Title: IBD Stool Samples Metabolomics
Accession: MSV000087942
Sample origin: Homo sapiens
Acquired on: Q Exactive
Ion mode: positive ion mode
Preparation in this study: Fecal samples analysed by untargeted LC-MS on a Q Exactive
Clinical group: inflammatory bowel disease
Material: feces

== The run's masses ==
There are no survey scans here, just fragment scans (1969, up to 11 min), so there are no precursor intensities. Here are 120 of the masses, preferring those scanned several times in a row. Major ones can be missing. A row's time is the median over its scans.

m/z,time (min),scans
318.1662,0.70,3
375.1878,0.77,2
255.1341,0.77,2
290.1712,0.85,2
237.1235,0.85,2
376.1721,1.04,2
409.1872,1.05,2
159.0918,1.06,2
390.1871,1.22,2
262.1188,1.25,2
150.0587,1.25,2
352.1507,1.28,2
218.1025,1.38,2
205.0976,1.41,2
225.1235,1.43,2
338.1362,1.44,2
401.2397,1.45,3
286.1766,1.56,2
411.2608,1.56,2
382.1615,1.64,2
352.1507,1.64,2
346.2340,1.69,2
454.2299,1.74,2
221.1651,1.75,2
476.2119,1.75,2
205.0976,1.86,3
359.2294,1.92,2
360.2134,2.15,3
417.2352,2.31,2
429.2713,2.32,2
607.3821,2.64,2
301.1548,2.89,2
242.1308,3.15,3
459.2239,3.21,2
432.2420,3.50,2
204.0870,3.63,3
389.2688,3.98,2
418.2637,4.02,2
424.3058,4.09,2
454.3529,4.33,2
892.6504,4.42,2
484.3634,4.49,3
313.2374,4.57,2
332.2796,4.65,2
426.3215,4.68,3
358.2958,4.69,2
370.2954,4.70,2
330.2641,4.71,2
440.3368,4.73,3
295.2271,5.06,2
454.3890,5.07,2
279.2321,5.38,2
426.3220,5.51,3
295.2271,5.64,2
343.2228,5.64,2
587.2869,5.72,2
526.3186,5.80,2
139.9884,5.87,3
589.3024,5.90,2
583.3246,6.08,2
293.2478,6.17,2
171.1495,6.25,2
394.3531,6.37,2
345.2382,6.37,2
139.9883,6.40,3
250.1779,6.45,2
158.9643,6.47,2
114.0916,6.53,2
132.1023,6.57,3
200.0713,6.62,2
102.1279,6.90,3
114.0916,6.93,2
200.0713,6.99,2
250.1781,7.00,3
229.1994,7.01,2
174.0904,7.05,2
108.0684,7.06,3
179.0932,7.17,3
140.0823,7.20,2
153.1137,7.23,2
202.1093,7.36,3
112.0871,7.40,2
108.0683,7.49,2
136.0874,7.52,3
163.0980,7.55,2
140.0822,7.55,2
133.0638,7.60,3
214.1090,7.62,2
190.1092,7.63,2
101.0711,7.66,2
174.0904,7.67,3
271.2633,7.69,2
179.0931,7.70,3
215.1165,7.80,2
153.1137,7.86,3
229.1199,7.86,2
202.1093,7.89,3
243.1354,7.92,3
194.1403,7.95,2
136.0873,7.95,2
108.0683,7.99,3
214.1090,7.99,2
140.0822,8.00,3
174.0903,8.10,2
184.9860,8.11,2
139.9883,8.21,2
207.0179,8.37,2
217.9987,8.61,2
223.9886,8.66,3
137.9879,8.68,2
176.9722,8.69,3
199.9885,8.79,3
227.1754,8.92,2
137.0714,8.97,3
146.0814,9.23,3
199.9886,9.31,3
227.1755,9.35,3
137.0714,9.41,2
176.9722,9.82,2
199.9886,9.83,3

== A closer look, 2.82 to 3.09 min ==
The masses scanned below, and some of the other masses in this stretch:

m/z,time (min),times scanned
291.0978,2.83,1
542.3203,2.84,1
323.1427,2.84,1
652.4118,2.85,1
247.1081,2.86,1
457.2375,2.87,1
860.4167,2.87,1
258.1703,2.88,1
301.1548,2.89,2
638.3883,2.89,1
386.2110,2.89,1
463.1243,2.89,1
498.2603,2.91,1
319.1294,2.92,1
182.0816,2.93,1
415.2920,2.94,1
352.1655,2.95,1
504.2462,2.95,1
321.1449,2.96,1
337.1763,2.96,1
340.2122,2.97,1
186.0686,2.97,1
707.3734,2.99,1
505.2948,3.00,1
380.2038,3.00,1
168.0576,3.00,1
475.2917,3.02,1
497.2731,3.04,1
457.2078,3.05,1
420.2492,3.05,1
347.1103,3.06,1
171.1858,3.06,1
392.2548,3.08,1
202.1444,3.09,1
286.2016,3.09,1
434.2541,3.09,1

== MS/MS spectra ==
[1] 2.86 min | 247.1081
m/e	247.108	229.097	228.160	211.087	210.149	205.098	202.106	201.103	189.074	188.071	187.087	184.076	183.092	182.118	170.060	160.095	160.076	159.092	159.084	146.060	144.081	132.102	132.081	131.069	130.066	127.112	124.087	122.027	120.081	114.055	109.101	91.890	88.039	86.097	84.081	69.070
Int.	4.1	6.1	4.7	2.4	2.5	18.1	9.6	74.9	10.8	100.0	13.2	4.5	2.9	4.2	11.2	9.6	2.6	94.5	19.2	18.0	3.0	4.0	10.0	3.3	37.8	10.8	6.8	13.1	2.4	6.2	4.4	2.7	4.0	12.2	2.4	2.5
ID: [M+H]+ of C13H14N2O3. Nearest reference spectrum N-Acetyltryptophan, CC(=O)NC(Cc1c[nH]c2ccccc12)C(=O)O; the fit is partial, so an isomer is as likely.
Peaks:
  m/z 88.039 C3H6NO2+
  m/z 130.066 C9H8N+
  m/z 132.081 C9H10N+
  m/z 144.081 C10H10N+
  m/z 146.060 C9H8NO+
  m/z 159.092 C10H11N2+ loss of C3H4O3
  m/z 160.076 C10H10NO+ loss of C3H5NO2
  m/z 170.060 C11H8NO+ loss of C2H7NO2
  m/z 183.092 C12H11N2+ loss of CH2O2 + H2O
  m/z 184.076 C12H10NO+ loss of CH5NO2
  m/z 187.087 C11H11N2O+ loss of C2H4O2
  m/z 188.071 C11H10NO2+ loss of C2H5NO
  m/z 201.103 C12H13N2O+ loss of CH2O2
  m/z 205.098 C11H13N2O2+ loss of C2H2O
  m/z 211.087 C13H11N2O+ loss of 2 H2O
  m/z 229.097 C13H13N2O2+ loss of H2O
  m/z 247.108 C13H15N2O3+ (precursor)

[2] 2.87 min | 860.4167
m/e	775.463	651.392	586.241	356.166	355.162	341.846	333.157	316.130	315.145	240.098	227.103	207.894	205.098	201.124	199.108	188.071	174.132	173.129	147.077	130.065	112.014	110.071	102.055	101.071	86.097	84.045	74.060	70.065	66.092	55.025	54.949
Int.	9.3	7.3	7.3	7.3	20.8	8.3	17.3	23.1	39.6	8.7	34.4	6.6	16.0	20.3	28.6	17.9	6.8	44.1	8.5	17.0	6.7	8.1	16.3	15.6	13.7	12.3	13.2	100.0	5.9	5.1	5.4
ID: Small ions: 173.129 C8H17N2O2+, 147.077 C5H11N2O3+, 130.065 C9H8N+, 110.071 C5H8N3+, 102.055 C4H8NO2+, 101.071 C4H9N2O+, 86.097 C5H12N+, 84.045 C4H6NO+, 74.060 C3H8NO+, 70.065 C4H8N+. Possible markers: 130.065 (indole methylene), 70.065 (proline immonium).

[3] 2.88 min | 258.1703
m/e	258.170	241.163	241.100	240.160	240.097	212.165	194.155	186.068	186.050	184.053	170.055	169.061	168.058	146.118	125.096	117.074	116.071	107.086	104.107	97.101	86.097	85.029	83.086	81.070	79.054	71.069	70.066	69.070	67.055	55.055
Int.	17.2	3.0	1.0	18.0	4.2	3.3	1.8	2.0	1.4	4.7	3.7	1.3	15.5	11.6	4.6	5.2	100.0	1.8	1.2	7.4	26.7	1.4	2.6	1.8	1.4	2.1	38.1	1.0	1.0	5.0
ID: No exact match. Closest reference: 3-hydroxynonanoyl proline, CCCCCCC(O)CC(=O)N1CCCC1C(=O)O ([M+H]+ 272.1856), shifted by -14.0157 (-CH2). So [M+H]+ of C13H23NO4. The scaffold is a hypothesis.
Peaks:
  m/z 55.055 C4H7+
  m/z 67.055 C5H7+
  m/z 69.070 C5H9+
  m/z 70.066 C4H8N+
  m/z 79.054 C6H7+
  m/z 81.070 C6H9+
  m/z 83.086 C6H11+
  m/z 97.101 C7H13+
  m/z 107.086 C8H11+
  m/z 116.071 C5H10NO2+
  m/z 125.096 C8H13O+
  m/z 194.155 C12H20NO+ loss of CH2O2 + H2O
  m/z 212.165 C12H22NO2+ loss of CH2O2
  m/z 240.160 C13H22NO3+ loss of H2O
  m/z 258.170 C13H24NO4+ (precursor)

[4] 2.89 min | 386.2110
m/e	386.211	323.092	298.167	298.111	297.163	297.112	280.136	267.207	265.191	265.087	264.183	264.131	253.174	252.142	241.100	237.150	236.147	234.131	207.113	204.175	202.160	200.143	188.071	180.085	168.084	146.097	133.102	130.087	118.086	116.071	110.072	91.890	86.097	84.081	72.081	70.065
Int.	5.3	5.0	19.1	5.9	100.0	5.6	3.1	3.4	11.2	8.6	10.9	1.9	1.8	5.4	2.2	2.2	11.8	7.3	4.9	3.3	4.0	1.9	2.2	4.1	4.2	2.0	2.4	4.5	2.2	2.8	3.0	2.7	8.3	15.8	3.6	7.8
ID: Small ions: 86.097 C5H12N+, 84.081 C5H10N+, 70.065 C4H8N+. Possible markers: 84.081 (lysine or pipecolate immonium). Formula candidates: C18H32N3O4S+, score 0.39.

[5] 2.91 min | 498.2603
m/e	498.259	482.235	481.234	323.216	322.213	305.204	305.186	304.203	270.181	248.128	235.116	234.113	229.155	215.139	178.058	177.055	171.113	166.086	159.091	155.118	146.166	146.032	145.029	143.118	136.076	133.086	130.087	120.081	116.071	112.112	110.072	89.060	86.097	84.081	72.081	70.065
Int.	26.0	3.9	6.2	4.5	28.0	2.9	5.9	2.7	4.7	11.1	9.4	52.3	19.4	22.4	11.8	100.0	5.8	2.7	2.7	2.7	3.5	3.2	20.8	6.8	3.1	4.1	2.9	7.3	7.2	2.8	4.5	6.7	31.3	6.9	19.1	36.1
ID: Ion C27H36N3O6+, likely [M+H]+ of C27H35N3O6; structure open.
Peaks:
  m/z 70.065 C4H8N+
  m/z 72.081 C4H10N+
  m/z 84.081 C5H10N+
  m/z 86.097 C5H12N+
  m/z 110.072 C5H8N3+
  m/z 116.071 C5H10NO2+
  m/z 120.081 C8H10N+
  m/z 143.118 C7H15N2O+
  m/z 145.029 C9H5O2+
  m/z 171.113 C8H15N2O2+
  m/z 177.055 C10H9O3+
  m/z 215.139 C10H19N2O3+
  m/z 229.155 C11H21N2O3+
  m/z 234.113 C13H16NO3+
  m/z 248.128 C14H18NO3+
  m/z 270.181 C13H24N3O3+
  m/z 305.186 C17H25N2O3+
  m/z 322.213 C17H28N3O3+
  m/z 481.234 C27H33N2O6+ loss of NH3
  m/z 498.259 C27H36N3O6+ (precursor)
Candidates for C27H35N3O6 [M+H]+, with the chance of each:
  Di-feruloyl-spermidine, COc1cc(C=CC(=O)NCCCCNCCCNC(=O)C=Cc2ccc(O)c(OC)c2)ccc1O, p=0.12
  COc1cc(C=CC(=O)NCCCN(CCCCN)C(=O)C=Cc2ccc(O)c(OC)c2)ccc1O, p=0.05
  COc1cc(C=CC(=O)NCCCCN(CCCN)C(=O)C=Cc2ccc(O)c(OC)c2)ccc1O, p=0.04
  not listed, p=0.79

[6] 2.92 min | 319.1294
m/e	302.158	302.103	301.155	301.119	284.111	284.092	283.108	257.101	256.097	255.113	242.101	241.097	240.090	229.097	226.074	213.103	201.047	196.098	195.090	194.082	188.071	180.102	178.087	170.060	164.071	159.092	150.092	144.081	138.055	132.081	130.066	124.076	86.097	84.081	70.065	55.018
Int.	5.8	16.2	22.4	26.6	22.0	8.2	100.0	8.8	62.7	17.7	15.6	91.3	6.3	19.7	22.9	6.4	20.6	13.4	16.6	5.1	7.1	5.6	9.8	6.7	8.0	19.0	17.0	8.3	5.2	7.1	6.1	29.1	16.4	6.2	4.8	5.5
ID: Ion C16H19N2O5+, likely [M+H]+ of C16H18N2O5; structure open.
Peaks:
  m/z 55.018 C3H3O+
  m/z 70.065 C4H8N+
  m/z 84.081 C5H10N+
  m/z 86.097 C5H12N+
  m/z 124.076 C7H10NO+
  m/z 130.066 C9H8N+
  m/z 132.081 C9H10N+
  m/z 138.055 C7H8NO2+
  m/z 144.081 C10H10N+
  m/z 150.092 C9H12NO+
  m/z 159.092 C10H11N2+
  m/z 164.071 C9H10NO2+
  m/z 170.060 C11H8NO+
  m/z 178.087 C10H12NO2+
  m/z 180.102 C10H14NO2+
  m/z 188.071 C11H10NO2+
  m/z 194.082 C10H12NO3+
  m/z 195.090 C10H13NO3+•
  m/z 196.098 C10H14NO3+
  m/z 213.103 C13H13N2O+
  m/z 226.074 C13H10N2O2+•
  m/z 229.097 C13H13N2O2+ loss of C3H6O3
  m/z 241.097 C14H13N2O2+ loss of C2H6O3
  m/z 255.113 C15H15N2O2+ loss of CH2O2 + H2O
  m/z 256.097 C15H14NO3+ loss of CH5NO2
  m/z 283.108 C16H15N2O3+ loss of 2 H2O
  m/z 284.092 C16H14NO4+ loss of H2O + NH3
  m/z 301.119 C16H17N2O4+ loss of H2O
  m/z 302.103 C16H16NO5+ loss of NH3
Candidates for C16H18N2O5 [M+H]+, with the chance of each:
  C=CC1=C(C)C(=O)NC1(O)C=C1NC(=O)C(CCC(=O)O)=C1C, p=0.19
  C=CC1=C(C)C(=O)NC1=CC1(O)NC(=O)C(CCC(=O)O)=C1C, p=0.08
  C=CC1=C(C)C(O)(C=C2NC(=O)C(CCC(=O)O)=C2C)NC1=O, p=0.06
  not listed, p=0.67

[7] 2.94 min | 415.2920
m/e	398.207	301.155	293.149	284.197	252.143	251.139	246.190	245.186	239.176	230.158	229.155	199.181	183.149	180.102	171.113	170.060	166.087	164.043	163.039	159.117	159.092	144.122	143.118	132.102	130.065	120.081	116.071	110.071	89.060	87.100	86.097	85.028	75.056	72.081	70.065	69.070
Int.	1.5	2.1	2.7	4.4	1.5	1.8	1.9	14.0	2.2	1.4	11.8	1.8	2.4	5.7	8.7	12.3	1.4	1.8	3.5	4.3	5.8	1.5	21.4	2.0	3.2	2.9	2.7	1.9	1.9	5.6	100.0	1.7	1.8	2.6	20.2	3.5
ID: Tentatively CC(C)CC(NC(=O)C(CC(C)C)NC(=O)C(NC(=O)C(C)N)C(C)C)C(=O)O or a related isomer (C20H38N4O5, [M+H]+). Class: Polypeptides.
Peaks:
  m/z 70.065 C4H8N+
  m/z 86.097 C5H12N+
  m/z 143.118 C7H15N2O+
  m/z 159.092 C10H11N2+
  m/z 159.117 C12H15+
  m/z 170.060 C11H8NO+
  m/z 171.113 C8H15N2O2+
  m/z 180.102 C10H14NO2+
  m/z 229.155 C11H21N2O3+
  m/z 245.186 C12H25N2O3+
  m/z 284.197 C14H26N3O3+

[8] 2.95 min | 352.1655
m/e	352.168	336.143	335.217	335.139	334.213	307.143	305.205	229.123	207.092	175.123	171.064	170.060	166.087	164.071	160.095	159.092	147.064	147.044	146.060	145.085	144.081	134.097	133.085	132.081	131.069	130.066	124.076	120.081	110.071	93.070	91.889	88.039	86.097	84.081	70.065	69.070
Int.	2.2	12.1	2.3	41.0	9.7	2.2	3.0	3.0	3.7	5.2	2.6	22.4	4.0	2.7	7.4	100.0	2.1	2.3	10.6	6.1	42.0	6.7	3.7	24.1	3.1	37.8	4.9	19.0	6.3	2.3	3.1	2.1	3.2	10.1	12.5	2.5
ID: Level 3: C20H21N3O3 | [M+H]+ | Trp-Phe or isomer | C(Cc1ccccc1)(NC(=O)C(N)Cc1c[nH]c2ccccc12)C(=O)O.
Peaks:
  m/z 120.081 C8H10N+
  m/z 130.066 C9H8N+
  m/z 132.081 C9H10N+
  m/z 144.081 C10H10N+
  m/z 146.060 C9H8NO+
  m/z 159.092 C10H11N2+
  m/z 166.087 C9H12NO2+
  m/z 170.060 C11H8NO+
  m/z 335.139 C20H19N2O3+ loss of NH3
  m/z 352.168 C20H22N3O3+ (precursor)

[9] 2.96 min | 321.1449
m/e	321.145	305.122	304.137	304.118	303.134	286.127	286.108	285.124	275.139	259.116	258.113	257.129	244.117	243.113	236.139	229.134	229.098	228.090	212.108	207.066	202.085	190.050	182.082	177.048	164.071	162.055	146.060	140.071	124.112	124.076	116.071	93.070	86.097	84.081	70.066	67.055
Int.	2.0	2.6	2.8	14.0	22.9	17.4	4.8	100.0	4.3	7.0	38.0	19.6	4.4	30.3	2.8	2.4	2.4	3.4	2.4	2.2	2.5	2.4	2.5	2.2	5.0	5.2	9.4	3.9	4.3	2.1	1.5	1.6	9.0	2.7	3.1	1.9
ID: Ion C16H21N2O5+, likely [M+H]+ of C16H20N2O5; structure open.
Peaks:
  m/z 86.097 C5H12N+
  m/z 124.112 C8H14N+
  m/z 146.060 C9H8NO+
  m/z 162.055 C9H8NO2+
  m/z 164.071 C9H10NO2+
  m/z 243.113 C14H15N2O2+ loss of C2H6O3
  m/z 257.129 C15H17N2O2+ loss of CH2O2 + H2O
  m/z 258.113 C15H16NO3+ loss of CH5NO2
  m/z 275.139 C15H19N2O3+ loss of CH2O2
  m/z 285.124 C16H17N2O3+ loss of 2 H2O
  m/z 286.108 C16H16NO4+ loss of H2O + NH3
  m/z 303.134 C16H19N2O4+ loss of H2O
  m/z 304.118 C16H18NO5+ loss of NH3
  m/z 321.145 C16H21N2O5+ (precursor)

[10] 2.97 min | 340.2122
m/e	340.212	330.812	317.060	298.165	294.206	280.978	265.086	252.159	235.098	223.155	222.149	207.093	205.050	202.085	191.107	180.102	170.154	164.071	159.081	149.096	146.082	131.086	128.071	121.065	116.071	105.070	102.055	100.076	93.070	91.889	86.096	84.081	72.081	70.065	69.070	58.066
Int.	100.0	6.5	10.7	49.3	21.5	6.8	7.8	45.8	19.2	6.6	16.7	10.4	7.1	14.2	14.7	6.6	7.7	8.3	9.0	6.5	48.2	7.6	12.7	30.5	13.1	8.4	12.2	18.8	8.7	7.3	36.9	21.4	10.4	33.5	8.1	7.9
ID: Ion C18H30NO5+, likely [M+H]+ of C18H29NO5; structure open.
Peaks:
  m/z 58.066 C3H8N+
  m/z 69.070 C5H9+
  m/z 70.065 C4H8N+
  m/z 72.081 C4H10N+
  m/z 84.081 C5H10N+
  m/z 86.096 C5H12N+
  m/z 93.070 C7H9+
  m/z 100.076 C5H10NO+
  m/z 102.055 C4H8NO2+
  m/z 105.070 C8H9+
  m/z 116.071 C5H10NO2+
  m/z 121.065 C8H9O+
  m/z 128.071 C6H10NO2+
  m/z 131.086 C10H11+
  m/z 146.082 C6H12NO3+
  m/z 149.096 C10H13O+
  m/z 159.081 C11H11O+
  m/z 164.071 C9H10NO2+
  m/z 170.154 C10H20NO+
  m/z 180.102 C10H14NO2+
  m/z 191.107 C12H15O2+
  m/z 222.149 C13H20NO2+
  m/z 252.159 C14H22NO3+ loss of C4H8O2
  m/z 294.206 C17H28NO3+ loss of CH2O2
  m/z 298.165 C15H24NO5+ loss of C3H6
  m/z 340.212 C18H30NO5+ (precursor)
Candidates for C18H29NO5 [M+H]+, with the chance of each:
  CCC=CCC1(O)C(=O)CCC1CC(=O)NC(C(=O)O)C(C)CC, p=0.10
  not listed, p=0.90

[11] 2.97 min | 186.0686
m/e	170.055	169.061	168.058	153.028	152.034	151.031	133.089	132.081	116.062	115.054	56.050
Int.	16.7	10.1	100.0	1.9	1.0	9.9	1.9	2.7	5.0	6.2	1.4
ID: The ion is C9H13ClNO+. Class: Benzene and substituted derivatives. May be an in-source fragment.
Peaks:
  m/z 151.031 C9H8Cl+ loss of H2O + NH3
  m/z 168.058 C9H11ClN+ loss of H2O

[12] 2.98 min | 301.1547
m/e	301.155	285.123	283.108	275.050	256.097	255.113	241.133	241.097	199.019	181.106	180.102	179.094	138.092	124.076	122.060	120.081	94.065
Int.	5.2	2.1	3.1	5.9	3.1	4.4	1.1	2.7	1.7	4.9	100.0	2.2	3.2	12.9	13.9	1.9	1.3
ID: The ion is C17H21N2O3+.
Peaks:
  m/z 122.060 C7H8NO+
  m/z 124.076 C7H10NO+
  m/z 180.102 C10H14NO2+
  m/z 255.113 C15H15N2O2+ loss of C2H6O
  m/z 301.155 C17H21N2O3+ (precursor)

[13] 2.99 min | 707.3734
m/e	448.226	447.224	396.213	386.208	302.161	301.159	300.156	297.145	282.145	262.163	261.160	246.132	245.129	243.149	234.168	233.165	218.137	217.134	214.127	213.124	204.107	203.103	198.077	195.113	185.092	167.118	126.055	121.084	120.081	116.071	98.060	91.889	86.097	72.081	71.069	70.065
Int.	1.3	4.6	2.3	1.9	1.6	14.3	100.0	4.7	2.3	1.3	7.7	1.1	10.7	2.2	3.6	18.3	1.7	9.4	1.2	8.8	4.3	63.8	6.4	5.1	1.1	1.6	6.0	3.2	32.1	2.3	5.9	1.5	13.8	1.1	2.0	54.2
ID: Ion C37H51N6O8+, likely [M+H]+ of C37H50N6O8; structure open.
Peaks:
  m/z 70.065 C4H8N+
  m/z 86.097 C5H12N+
  m/z 98.060 C5H8NO+
  m/z 120.081 C8H10N+
  m/z 126.055 C6H8NO2+
  m/z 195.113 C10H15N2O2+
  m/z 198.077 C9H12NO4+
  m/z 203.103 C8H15N2O4+
  m/z 213.124 C10H17N2O3+
  m/z 217.134 C13H17N2O+
  m/z 233.165 C14H21N2O+
  m/z 245.129 C14H17N2O2+
  m/z 261.160 C15H21N2O2+
  m/z 297.145 C14H21N2O5+
  m/z 300.156 C13H22N3O5+
  m/z 447.224 C22H31N4O6+

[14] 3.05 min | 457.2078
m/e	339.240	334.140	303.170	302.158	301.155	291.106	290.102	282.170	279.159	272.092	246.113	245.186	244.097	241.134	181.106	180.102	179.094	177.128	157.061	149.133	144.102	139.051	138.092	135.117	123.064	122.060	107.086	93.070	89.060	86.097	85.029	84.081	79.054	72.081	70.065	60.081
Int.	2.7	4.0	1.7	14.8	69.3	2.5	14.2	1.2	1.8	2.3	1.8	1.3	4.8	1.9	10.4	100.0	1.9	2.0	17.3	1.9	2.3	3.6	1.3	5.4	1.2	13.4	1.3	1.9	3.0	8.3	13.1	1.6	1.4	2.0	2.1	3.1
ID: Small ions: 157.061 C6H9N2O3+, 135.117 C10H15+, 122.060 C7H8NO+, 86.097 C5H12N+, 85.029 C4H5O2+.

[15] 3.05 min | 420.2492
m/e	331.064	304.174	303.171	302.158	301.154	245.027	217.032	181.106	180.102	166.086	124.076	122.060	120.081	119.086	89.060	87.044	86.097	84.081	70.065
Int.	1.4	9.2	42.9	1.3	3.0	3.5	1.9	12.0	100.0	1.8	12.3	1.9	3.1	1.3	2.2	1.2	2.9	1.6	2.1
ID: Tentative composition C22H34N3O5+. This scan alone may not settle the call.
Peaks:
  m/z 124.076 C7H10NO+
  m/z 180.102 C10H14NO2+
  m/z 303.171 C17H23N2O3+

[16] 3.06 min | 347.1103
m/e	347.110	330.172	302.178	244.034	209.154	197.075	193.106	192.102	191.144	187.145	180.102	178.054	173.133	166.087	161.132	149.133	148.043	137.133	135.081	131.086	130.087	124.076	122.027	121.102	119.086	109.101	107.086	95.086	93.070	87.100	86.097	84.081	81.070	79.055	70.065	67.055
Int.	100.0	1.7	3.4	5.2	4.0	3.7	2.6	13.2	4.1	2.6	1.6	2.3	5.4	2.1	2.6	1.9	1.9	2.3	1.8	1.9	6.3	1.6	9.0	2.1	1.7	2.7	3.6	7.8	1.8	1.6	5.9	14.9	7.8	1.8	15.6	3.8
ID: Small ions: 166.087 C9H12NO2+, 161.132 C12H17+, 149.133 C11H17+, 137.133 C10H17+, 135.081 C9H11O+, 131.086 C10H11+, 130.087 C6H12NO2+, 124.076 C7H10NO+, 121.102 C9H13+, 119.086 C9H11+, 109.101 C8H13+, 107.086 C8H11+, 95.086 C7H11+, 93.070 C7H9+, 86.097 C5H12N+, 84.081 C5H10N+, 81.070 C6H9+, 79.055 C6H7+, 70.065 C4H8N+, 67.055 C5H7+. Possible markers: 86.097 (leucine or isoleucine immonium), 84.081 (lysine or pipecolate immonium), 70.065 (proline immonium). Formula candidates: C14H23N2O4S2+, score 0.09.

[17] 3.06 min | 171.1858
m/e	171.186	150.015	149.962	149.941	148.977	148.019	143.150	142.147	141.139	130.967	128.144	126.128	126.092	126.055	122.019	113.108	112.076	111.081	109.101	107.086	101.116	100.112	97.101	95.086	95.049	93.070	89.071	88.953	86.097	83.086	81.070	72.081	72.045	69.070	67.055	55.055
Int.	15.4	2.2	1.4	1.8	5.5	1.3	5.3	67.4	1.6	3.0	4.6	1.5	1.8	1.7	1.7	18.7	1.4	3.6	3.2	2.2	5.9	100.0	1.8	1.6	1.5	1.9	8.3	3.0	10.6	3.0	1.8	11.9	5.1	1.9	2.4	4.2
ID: Ion C10H23N2+, likely [M+H]+ of C10H22N2; structure open.
Peaks:
  m/z 55.055 C4H7+
  m/z 72.081 C4H10N+ loss of C6H13N
  m/z 86.097 C5H12N+ loss of C5H11N
  m/z 100.112 C6H14N+ loss of C4H9N
  m/z 113.108 C6H13N2+ loss of C4H10
  m/z 128.144 C8H18N+ loss of C2H5N
  m/z 171.186 C10H23N2+ (precursor)
Candidates for C10H22N2 [M+H]+, with the chance of each:
  N,N,N',N'-tetraethylethene-1,2-diamine, CCN(C=CN(CC)CC)CC, p=0.17
  not listed, p=0.83

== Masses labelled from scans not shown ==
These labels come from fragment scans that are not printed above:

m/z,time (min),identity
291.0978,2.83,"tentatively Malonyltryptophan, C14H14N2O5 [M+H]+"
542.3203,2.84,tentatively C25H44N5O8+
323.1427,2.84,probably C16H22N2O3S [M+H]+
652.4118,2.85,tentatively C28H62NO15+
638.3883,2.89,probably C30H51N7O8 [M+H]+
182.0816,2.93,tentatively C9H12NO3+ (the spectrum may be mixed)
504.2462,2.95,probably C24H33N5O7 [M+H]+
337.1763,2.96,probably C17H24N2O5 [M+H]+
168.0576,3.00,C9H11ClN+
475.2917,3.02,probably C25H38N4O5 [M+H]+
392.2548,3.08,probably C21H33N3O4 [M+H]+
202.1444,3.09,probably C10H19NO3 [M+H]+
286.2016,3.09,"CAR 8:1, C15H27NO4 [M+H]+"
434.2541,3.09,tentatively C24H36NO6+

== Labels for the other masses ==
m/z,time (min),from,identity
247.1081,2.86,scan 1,"tentatively N-Acetyltryptophan or an isomer, C13H14N2O3 [M+H]+"
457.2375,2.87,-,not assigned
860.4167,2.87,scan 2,not assigned
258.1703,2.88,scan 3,probably C13H23NO4 [M+H]+
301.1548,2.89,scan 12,C17H21N2O3+
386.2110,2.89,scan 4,not assigned
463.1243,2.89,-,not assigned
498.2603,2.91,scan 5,probably C27H35N3O6 [M+H]+
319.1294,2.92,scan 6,probably C16H18N2O5 [M+H]+
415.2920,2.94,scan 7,"tentatively CC(C)CC(NC(=O)C(CC(C)C)NC(=O)C(NC(=O)C(C)N)C(C)C)C(=O)O or an isomer, C20H38N4O5 [M+H]+"
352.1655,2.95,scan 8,"tentatively Trp-Phe or an isomer, C20H21N3O3 [M+H]+"
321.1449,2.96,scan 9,probably C16H20N2O5 [M+H]+
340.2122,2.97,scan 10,probably C18H29NO5 [M+H]+
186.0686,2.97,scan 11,C9H13ClNO+
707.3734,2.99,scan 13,probably C37H50N6O8 [M+H]+
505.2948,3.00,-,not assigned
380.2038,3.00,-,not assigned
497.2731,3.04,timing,probably [M+Na]+ of the molecule that gives 475.2917 (C25H38N4O5)
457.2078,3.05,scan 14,not assigned
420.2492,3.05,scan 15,tentatively C22H34N3O5+
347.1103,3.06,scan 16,not assigned
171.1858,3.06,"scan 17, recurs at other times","probably C10H22N2 [M+H]+ (perhaps background, or a peak's tail)"

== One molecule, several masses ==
- At 3.02 min, 2 masses probably come from one molecule, C25H38N4O5: 475.2917 [M+H]+ and 497.2731 [M+Na]+.